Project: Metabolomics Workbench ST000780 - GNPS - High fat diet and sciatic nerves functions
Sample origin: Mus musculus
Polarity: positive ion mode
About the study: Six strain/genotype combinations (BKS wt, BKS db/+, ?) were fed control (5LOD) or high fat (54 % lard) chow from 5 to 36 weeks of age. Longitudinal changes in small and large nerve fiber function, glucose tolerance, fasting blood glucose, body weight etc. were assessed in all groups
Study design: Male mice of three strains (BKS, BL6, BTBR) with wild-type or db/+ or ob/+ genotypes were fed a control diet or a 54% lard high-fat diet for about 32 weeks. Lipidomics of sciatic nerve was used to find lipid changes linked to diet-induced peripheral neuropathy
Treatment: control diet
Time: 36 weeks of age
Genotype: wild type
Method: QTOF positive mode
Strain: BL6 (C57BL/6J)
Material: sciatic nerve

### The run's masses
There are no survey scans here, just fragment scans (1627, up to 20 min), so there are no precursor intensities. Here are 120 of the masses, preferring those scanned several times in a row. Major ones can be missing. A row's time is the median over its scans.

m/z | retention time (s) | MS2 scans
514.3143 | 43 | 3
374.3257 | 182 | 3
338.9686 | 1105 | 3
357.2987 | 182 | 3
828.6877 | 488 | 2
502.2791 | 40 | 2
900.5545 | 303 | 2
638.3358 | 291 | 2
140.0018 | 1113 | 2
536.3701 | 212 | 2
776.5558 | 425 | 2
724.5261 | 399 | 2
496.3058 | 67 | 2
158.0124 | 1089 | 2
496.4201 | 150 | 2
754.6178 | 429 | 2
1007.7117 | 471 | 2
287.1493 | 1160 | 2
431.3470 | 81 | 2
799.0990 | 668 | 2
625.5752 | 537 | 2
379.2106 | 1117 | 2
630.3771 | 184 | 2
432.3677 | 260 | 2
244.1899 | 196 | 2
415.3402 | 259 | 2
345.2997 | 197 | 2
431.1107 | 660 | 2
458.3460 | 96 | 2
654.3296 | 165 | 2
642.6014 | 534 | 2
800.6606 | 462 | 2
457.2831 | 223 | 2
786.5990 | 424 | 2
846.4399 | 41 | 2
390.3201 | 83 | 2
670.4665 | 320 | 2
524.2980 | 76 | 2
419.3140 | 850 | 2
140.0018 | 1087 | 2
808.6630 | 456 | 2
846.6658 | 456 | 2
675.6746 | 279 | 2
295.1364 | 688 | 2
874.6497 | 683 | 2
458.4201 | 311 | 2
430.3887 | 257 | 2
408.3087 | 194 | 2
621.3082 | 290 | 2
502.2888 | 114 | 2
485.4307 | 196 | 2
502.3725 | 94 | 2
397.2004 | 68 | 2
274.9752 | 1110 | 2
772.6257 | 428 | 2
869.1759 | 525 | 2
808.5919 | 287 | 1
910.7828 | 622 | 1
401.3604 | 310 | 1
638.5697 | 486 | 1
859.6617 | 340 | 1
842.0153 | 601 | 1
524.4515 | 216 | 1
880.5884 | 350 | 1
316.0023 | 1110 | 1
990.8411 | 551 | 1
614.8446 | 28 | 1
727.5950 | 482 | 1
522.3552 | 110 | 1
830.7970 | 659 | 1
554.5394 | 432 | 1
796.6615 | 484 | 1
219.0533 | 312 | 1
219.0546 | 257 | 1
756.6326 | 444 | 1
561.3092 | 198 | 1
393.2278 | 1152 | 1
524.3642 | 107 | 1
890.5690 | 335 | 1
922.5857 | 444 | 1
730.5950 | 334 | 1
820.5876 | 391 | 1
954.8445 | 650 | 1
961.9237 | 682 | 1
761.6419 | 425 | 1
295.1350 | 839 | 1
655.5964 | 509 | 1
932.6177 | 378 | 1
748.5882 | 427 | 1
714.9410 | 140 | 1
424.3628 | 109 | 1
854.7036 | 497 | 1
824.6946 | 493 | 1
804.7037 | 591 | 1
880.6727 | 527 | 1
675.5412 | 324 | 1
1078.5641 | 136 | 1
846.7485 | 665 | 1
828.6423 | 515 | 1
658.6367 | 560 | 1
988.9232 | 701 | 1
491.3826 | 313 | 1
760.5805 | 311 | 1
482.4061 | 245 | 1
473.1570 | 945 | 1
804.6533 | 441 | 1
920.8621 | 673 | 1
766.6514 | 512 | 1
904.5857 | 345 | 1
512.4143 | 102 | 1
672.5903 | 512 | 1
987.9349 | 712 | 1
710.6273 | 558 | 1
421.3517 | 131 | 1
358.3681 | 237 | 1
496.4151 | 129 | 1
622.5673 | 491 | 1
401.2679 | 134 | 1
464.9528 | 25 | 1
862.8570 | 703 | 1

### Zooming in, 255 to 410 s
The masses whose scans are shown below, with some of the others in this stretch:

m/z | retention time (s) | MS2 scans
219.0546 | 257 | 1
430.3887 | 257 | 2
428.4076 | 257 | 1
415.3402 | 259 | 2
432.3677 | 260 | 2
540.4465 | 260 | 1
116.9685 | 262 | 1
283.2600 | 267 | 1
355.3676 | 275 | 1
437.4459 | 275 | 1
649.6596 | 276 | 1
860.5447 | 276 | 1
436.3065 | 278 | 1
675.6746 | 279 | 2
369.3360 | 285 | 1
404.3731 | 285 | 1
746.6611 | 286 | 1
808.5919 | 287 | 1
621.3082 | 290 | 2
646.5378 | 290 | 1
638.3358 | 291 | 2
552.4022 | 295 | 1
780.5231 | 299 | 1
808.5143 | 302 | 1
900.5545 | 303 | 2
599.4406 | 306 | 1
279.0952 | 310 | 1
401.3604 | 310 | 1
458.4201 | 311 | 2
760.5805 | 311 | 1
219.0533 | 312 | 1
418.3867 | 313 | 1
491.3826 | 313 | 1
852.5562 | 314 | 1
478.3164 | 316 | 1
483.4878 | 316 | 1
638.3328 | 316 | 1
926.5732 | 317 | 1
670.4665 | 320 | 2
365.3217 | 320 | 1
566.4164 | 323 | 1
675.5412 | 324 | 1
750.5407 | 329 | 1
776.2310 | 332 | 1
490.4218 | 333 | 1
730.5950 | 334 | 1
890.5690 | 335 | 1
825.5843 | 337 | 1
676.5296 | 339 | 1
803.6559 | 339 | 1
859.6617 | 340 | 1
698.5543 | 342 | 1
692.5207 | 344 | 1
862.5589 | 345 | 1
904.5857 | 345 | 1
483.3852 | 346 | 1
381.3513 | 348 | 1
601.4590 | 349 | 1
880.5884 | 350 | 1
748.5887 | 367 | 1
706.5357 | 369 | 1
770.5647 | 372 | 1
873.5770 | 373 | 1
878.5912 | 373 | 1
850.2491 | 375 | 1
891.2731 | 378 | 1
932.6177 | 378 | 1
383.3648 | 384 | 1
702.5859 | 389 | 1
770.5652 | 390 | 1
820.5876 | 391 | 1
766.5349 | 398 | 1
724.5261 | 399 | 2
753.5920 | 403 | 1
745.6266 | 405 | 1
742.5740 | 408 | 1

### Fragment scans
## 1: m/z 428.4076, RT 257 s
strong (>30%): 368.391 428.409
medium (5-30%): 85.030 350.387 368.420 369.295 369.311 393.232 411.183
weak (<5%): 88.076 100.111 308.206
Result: Ion formula probably C26H54NO3+. This scan alone may not settle the call. Estimated probability 0.70.
Fragment ions: 368.391: C24H50NO+ | 428.409: precursor

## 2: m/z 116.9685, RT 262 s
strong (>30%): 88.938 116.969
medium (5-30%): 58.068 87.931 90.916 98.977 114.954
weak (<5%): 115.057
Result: Reads as inorganic or metal-containing ion. Estimated probability 0.80.

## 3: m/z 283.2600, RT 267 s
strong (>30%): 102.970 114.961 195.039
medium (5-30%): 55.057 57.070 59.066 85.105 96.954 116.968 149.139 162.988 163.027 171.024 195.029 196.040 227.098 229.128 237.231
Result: Ion formula probably C18H35O2+. Much of the strong signal is not assigned to this ion.

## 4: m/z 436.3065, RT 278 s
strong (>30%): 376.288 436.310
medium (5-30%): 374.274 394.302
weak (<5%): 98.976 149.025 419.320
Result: Precursor loses C2H4O2 to 376.288. Formula candidates: C22H46NO5S+ 0.30.

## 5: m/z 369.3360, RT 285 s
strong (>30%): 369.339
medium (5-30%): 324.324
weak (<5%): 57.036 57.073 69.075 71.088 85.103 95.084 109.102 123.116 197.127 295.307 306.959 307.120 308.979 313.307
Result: Ion formula probably C23H45O3+. This ion alone may not settle the call.

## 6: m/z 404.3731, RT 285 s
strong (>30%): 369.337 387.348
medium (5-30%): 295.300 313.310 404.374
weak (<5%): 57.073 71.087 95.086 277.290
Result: Tentatively the lipid MG 20:0 (C23H46O4, [M+NH4]+). Estimated probability 0.52.
Fragment ions: 295.300: C20H39O+ | 313.310: C20H41O2+ | 369.337: C23H45O3+ | 387.348: C23H47O4+ | 404.374: precursor

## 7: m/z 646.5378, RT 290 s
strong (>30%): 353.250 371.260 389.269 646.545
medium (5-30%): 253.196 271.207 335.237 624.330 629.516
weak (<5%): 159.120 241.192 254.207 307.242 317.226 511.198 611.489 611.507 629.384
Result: Ion formula probably C40H72NO5+. Estimated probability 0.65.
Fragment ions: 253.196: C19H25+ | 271.207: C19H27O+ | 307.242: C23H31+ | 317.226: C24H29+ | 335.237: C24H31O+ | 353.250: C24H33O2+ | 389.269: C24H37O4+ | 629.516: C40H69O5+ | 646.545: precursor

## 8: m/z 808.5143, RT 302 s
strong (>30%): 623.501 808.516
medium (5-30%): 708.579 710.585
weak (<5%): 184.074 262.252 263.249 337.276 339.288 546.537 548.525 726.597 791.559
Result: Ion formula probably C44H75NO10P+. This scan alone may not settle the call.

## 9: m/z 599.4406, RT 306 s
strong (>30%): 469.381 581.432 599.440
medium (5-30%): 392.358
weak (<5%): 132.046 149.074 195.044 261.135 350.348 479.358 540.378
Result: C33H63N2O5S+; most likely C33H62N2O5S as [M+H]+. No structure assigned. Estimated probability 0.72.
Structure candidates for C33H62N2O5S [M+H]+, most likely first: 0.12 CCCCCCCCC=CCCCCCCCCCCCC(=O)SCCNC(=O)CCNC(=O)C(O)C(C)(C)CO (in silico) | 0.03 CCCCCCCCC=CCCCCCCCCCCCC(=O)N(CCC(=O)NCCS)C(=O)C(O)C(C)(C)CO (in silico) | 0.85 other
Fragment ions: 581.432: C33H61N2O4S+ | 599.440: precursor

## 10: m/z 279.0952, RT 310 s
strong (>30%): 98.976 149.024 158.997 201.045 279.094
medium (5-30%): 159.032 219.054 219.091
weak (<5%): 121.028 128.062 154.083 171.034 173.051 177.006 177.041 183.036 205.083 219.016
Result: Ion formula C18H16OP+; adduct and structure open. Much of the strong signal is not assigned to this ion.

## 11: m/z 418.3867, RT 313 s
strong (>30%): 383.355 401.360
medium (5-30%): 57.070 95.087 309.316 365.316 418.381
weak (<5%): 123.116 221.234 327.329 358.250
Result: Tentatively the lipid MG 21:0 (C24H48O4, [M+NH4]+). Estimated probability 0.53.
Fragment ions: 57.070: C4H9+ | 309.316: C21H41O+ | 383.355: C24H47O3+

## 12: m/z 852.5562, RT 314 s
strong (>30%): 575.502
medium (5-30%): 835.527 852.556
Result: C43H83NO13P+; most likely C43H79O13P as [M+NH4]+. No structure assigned. Estimated probability 0.97.
Fragment ions: 575.502: C37H67O4+ | 852.556: precursor

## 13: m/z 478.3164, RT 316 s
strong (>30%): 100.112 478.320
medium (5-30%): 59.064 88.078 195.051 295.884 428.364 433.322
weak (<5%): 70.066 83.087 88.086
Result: By mass alone: 100.112 C6H14N+, 88.086 C3H10N3+, 83.087 C6H11+, 70.066 C4H8N+.

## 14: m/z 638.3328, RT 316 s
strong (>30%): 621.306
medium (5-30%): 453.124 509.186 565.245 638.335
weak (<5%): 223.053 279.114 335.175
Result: Not annotated.

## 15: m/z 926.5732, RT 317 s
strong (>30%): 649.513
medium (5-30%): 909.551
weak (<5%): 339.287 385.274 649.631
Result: C49H85NO13P+; most likely C49H81O13P as [M+NH4]+. No structure assigned. Estimated probability 0.87.
Fragment ions: 909.551: C49H82O13P+

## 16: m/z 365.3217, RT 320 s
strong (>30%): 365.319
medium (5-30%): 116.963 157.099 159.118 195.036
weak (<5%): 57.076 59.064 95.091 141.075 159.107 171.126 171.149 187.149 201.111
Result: Ion formula probably C27H41+. This scan alone may not settle the call.

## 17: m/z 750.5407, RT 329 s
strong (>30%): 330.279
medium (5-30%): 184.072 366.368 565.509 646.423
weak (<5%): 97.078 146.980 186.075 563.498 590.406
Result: Ion formula probably C43H77NO7P+. Estimated probability 0.66.
Structure candidates for C43H76NO7P [M+H]+, most likely first: 0.43 CCCCCC=CCC=CCC=CCC=CCCCC(=O)NCCOP(=O)(O)OCC(O)COCCCCCCCCC=CCC=CCCCCC | 0.57 other
Fragment ions: 330.279: C22H36NO+

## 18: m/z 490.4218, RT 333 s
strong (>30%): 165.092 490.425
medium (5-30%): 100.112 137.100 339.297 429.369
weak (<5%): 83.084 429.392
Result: By mass alone: 100.112 C6H14N+. Formula candidates: C31H56NO3+ 0.49.

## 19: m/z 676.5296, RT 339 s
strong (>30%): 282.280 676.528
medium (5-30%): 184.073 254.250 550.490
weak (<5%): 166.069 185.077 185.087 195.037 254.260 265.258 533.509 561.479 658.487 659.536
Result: Tentatively the lipid PC O-29:1 (C37H74NO7P, [M+H]+). This scan alone may not settle the call. Estimated probability 0.63.
Fragment ions: 184.073: C5H15NO4P+ | 254.250: C16H32NO+ | 282.280: C18H36NO+ | 533.509: C32H70O3P+ | 676.528: precursor

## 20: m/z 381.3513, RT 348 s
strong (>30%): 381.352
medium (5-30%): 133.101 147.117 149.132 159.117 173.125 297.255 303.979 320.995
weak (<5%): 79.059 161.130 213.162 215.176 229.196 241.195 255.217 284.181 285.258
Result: By mass alone: 159.117 C12H15+, 149.132 C11H17+, 147.117 C11H15+, 133.101 C10H13+.

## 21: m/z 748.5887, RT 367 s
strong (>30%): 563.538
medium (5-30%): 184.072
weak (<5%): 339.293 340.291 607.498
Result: Ion formula probably C41H83NO8P+. Estimated probability 0.88. Likely class: Glycerophospholipids.
Fragment ions: 184.072: C5H15NO4P+ | 563.538: C37H71O3+

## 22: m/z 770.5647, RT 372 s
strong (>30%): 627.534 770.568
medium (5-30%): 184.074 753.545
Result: Ion formula probably C43H81NO8P+. Estimated probability 0.86.
Fragment ions: 184.074: C5H15NO4P+ | 627.534: C41H71O4+ | 753.545: C43H78O8P+ | 770.568: precursor

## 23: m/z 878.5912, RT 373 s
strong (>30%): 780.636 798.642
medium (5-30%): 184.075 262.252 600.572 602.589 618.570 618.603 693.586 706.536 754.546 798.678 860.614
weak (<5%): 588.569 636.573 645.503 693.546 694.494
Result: Probably SHexCer 40:2;O3, C46H87NO12S, as [M+H]+. This scan alone may not settle the call. Estimated probability 0.75.
Fragment ions: 262.252: C18H32N+ | 602.589: C40H76NO2+ | 706.536: C38H76NO8S+ | 780.636: C46H86NO8+ | 798.642: C46H88NO9+

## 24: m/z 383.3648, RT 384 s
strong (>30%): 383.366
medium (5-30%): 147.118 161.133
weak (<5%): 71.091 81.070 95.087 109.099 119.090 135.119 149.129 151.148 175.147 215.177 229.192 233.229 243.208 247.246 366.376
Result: Ion formula C28H47+; adduct and structure open.

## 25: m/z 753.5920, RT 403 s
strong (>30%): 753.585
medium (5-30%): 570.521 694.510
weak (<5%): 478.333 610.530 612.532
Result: Ion formula C41H83N2NaO6P+; adduct and structure open.

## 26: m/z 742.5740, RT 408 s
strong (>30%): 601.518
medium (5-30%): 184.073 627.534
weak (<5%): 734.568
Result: C42H81NO7P+; most likely C42H80NO7P as [M+H]+. No structure assigned. This scan alone may not settle the call. Estimated probability 0.81.
Fragment ions: 184.073: C5H15NO4P+ | 601.518: C39H69O4+ | 627.534: C41H71O4+

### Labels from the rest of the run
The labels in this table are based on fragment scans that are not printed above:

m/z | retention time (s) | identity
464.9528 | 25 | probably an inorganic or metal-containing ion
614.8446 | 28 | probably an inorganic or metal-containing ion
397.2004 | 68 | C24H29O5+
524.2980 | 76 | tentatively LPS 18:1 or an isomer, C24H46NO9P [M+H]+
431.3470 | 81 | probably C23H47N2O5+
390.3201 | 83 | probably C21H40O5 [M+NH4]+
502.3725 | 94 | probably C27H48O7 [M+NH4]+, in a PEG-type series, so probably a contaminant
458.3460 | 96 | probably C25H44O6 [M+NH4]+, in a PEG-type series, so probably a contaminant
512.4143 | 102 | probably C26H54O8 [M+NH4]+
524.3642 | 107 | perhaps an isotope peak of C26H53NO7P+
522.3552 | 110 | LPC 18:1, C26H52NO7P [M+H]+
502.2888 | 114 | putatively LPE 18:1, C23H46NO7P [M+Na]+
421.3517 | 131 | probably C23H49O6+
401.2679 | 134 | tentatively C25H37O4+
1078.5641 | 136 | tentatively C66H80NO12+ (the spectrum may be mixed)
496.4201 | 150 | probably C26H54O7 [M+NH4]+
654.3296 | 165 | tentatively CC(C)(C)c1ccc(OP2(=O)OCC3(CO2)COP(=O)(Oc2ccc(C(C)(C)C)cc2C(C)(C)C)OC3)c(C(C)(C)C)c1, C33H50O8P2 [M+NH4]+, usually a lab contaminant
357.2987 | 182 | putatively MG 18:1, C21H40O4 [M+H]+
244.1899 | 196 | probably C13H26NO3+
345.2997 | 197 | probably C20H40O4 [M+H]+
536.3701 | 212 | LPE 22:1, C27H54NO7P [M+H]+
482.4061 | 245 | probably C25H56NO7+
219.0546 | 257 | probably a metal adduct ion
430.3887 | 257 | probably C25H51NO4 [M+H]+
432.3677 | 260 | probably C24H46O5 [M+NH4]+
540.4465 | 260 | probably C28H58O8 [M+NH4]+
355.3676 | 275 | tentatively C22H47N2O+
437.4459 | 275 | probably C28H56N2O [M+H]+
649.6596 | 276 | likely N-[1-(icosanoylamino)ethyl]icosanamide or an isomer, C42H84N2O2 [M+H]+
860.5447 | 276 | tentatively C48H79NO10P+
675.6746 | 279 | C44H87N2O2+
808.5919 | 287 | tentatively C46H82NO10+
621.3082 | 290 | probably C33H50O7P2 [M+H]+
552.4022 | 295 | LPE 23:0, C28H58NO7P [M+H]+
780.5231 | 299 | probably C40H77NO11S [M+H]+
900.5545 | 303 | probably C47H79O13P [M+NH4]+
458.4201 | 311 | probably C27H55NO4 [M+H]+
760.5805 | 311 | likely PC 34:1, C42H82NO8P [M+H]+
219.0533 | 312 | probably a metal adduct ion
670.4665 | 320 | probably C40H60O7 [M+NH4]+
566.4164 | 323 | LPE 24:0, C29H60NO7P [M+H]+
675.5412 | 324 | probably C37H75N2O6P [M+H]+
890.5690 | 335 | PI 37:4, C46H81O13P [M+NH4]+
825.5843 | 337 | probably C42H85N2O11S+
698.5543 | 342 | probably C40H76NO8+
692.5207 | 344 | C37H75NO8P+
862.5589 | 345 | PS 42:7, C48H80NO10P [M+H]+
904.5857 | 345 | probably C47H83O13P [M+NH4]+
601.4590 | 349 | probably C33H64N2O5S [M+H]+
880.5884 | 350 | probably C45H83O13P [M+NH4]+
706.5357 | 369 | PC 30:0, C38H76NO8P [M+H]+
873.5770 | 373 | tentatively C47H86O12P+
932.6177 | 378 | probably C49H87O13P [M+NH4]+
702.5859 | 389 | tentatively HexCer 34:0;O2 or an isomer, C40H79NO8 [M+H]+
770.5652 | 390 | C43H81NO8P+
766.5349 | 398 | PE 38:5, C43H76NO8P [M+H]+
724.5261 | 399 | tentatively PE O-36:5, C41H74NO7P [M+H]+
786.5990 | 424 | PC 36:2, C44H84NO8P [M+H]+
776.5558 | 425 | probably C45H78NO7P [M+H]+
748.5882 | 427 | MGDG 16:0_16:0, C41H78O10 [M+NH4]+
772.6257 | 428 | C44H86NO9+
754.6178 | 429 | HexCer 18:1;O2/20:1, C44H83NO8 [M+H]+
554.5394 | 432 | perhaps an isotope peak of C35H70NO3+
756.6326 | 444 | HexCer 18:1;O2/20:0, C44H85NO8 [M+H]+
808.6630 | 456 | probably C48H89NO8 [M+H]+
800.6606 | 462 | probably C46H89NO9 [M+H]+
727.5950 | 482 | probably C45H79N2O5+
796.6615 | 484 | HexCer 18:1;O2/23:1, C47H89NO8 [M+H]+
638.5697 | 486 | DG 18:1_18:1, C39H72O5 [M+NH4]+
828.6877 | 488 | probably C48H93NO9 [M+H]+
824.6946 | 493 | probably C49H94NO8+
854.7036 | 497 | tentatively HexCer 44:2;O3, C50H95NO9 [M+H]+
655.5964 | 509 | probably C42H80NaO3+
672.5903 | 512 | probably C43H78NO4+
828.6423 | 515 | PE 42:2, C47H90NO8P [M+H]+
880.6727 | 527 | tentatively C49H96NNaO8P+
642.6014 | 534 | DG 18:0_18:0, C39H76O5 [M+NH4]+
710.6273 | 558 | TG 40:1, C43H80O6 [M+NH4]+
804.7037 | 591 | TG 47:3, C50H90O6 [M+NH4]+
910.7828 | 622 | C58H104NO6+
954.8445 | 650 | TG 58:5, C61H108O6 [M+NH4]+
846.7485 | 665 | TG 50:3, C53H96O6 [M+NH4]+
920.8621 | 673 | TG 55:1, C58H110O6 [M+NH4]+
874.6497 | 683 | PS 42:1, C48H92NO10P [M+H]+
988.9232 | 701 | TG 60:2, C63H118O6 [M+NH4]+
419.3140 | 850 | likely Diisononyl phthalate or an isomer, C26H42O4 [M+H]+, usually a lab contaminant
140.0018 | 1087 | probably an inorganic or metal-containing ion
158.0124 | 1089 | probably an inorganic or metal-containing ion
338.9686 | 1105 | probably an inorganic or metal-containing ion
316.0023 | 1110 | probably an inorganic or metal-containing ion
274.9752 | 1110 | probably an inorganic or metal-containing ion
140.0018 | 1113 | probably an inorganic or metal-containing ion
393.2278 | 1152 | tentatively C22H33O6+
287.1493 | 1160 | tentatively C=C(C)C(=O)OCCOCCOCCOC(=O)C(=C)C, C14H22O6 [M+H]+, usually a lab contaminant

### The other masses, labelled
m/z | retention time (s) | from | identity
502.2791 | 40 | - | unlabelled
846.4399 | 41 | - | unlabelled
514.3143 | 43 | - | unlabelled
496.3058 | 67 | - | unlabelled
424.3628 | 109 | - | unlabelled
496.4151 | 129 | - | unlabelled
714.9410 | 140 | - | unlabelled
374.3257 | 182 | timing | probably [M+NH4]+ of the molecule that gives 357.2987 (putatively MG 18:1)
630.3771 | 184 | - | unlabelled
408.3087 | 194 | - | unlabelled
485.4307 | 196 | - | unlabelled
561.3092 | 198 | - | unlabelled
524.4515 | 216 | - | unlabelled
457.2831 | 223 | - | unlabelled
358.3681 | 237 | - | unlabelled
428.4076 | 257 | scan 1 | tentatively C26H54NO3+
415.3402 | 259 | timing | probably [M+H]+ of the molecule that gives 432.3677 (C24H46O5)
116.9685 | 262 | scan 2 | probably an inorganic or metal-containing ion
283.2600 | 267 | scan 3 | tentatively C18H35O2+ (the spectrum may be mixed)
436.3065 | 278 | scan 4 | unlabelled
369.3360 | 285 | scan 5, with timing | probably [M+H-H2O]+ of the molecule that gives 404.3731 (tentatively MG 20:0)
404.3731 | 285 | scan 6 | tentatively MG 20:0, C23H46O4 [M+NH4]+
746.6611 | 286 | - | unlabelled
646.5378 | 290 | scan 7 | tentatively C40H72NO5+
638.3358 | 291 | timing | probably [M+NH4]+ of the molecule that gives 621.3082 (C33H50O7P2)
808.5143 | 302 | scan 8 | tentatively C44H75NO10P+
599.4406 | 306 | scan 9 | probably C33H62N2O5S [M+H]+
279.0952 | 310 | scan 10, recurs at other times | probably C18H16OP+ (the spectrum may be mixed) (perhaps background, or a peak's tail)
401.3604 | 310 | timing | probably [M+H]+ of the molecule that gives 418.3867 (tentatively MG 21:0)
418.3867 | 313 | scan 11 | tentatively MG 21:0, C24H48O4 [M+NH4]+
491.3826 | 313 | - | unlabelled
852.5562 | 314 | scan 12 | probably C43H79O13P [M+NH4]+
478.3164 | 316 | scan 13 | unlabelled
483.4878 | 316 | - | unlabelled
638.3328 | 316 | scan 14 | unlabelled
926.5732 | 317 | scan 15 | probably C49H81O13P [M+NH4]+
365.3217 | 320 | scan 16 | tentatively C27H41+
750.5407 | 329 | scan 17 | tentatively C43H77NO7P+
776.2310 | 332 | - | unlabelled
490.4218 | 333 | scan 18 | unlabelled
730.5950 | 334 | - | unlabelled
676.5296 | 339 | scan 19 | tentatively PC O-29:1, C37H74NO7P [M+H]+
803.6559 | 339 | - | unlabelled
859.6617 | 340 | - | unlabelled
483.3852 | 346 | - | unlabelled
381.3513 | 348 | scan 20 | unlabelled
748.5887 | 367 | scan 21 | tentatively C41H83NO8P+
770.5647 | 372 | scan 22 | tentatively C43H81NO8P+
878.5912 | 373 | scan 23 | likely SHexCer 40:2;O3, C46H87NO12S [M+H]+
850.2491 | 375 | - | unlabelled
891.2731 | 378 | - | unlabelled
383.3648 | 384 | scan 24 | probably C28H47+
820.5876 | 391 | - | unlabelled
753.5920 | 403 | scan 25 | probably C41H83N2NaO6P+
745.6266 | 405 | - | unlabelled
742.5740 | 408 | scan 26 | probably C42H80NO7P [M+H]+
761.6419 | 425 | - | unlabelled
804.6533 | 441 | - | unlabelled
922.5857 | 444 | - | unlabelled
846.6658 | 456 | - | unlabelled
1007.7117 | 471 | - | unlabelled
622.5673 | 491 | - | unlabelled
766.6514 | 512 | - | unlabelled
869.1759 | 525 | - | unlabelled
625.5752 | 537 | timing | probably [M+H]+ of the molecule that gives 642.6014 (DG 18:0_18:0)
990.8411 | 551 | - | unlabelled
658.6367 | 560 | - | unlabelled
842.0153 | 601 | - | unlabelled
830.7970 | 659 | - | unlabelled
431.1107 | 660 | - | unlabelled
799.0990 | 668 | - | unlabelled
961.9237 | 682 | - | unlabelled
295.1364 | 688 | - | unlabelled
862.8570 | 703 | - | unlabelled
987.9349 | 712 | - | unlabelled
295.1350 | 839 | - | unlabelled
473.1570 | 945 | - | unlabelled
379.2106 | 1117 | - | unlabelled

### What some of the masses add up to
- At 182 s, 2 masses probably come from one molecule, putatively MG 18:1 (C21H40O4): 357.2987 [M+H]+ and 374.3257 [M+NH4]+.
- At 260 s, 2 masses probably come from one molecule, C24H46O5: 432.3677 [M+NH4]+ and 415.3402 [M+H]+.
- At 285 s, 2 masses probably come from one molecule, tentatively MG 20:0 (C23H46O4): 404.3731 [M+NH4]+ and 369.3360 [M+H-H2O]+.
- At 290 s, 2 masses probably come from one molecule, C33H50O7P2: 621.3082 [M+H]+ and 638.3358 [M+NH4]+.
- At 313 s, 2 masses probably come from one molecule, tentatively MG 21:0 (C24H48O4): 418.3867 [M+NH4]+ and 401.3604 [M+H]+.
- At 534 s, 2 masses probably come from one molecule, DG 18:0_18:0 (C39H76O5): 642.6014 [M+NH4]+ and 625.5752 [M+H]+.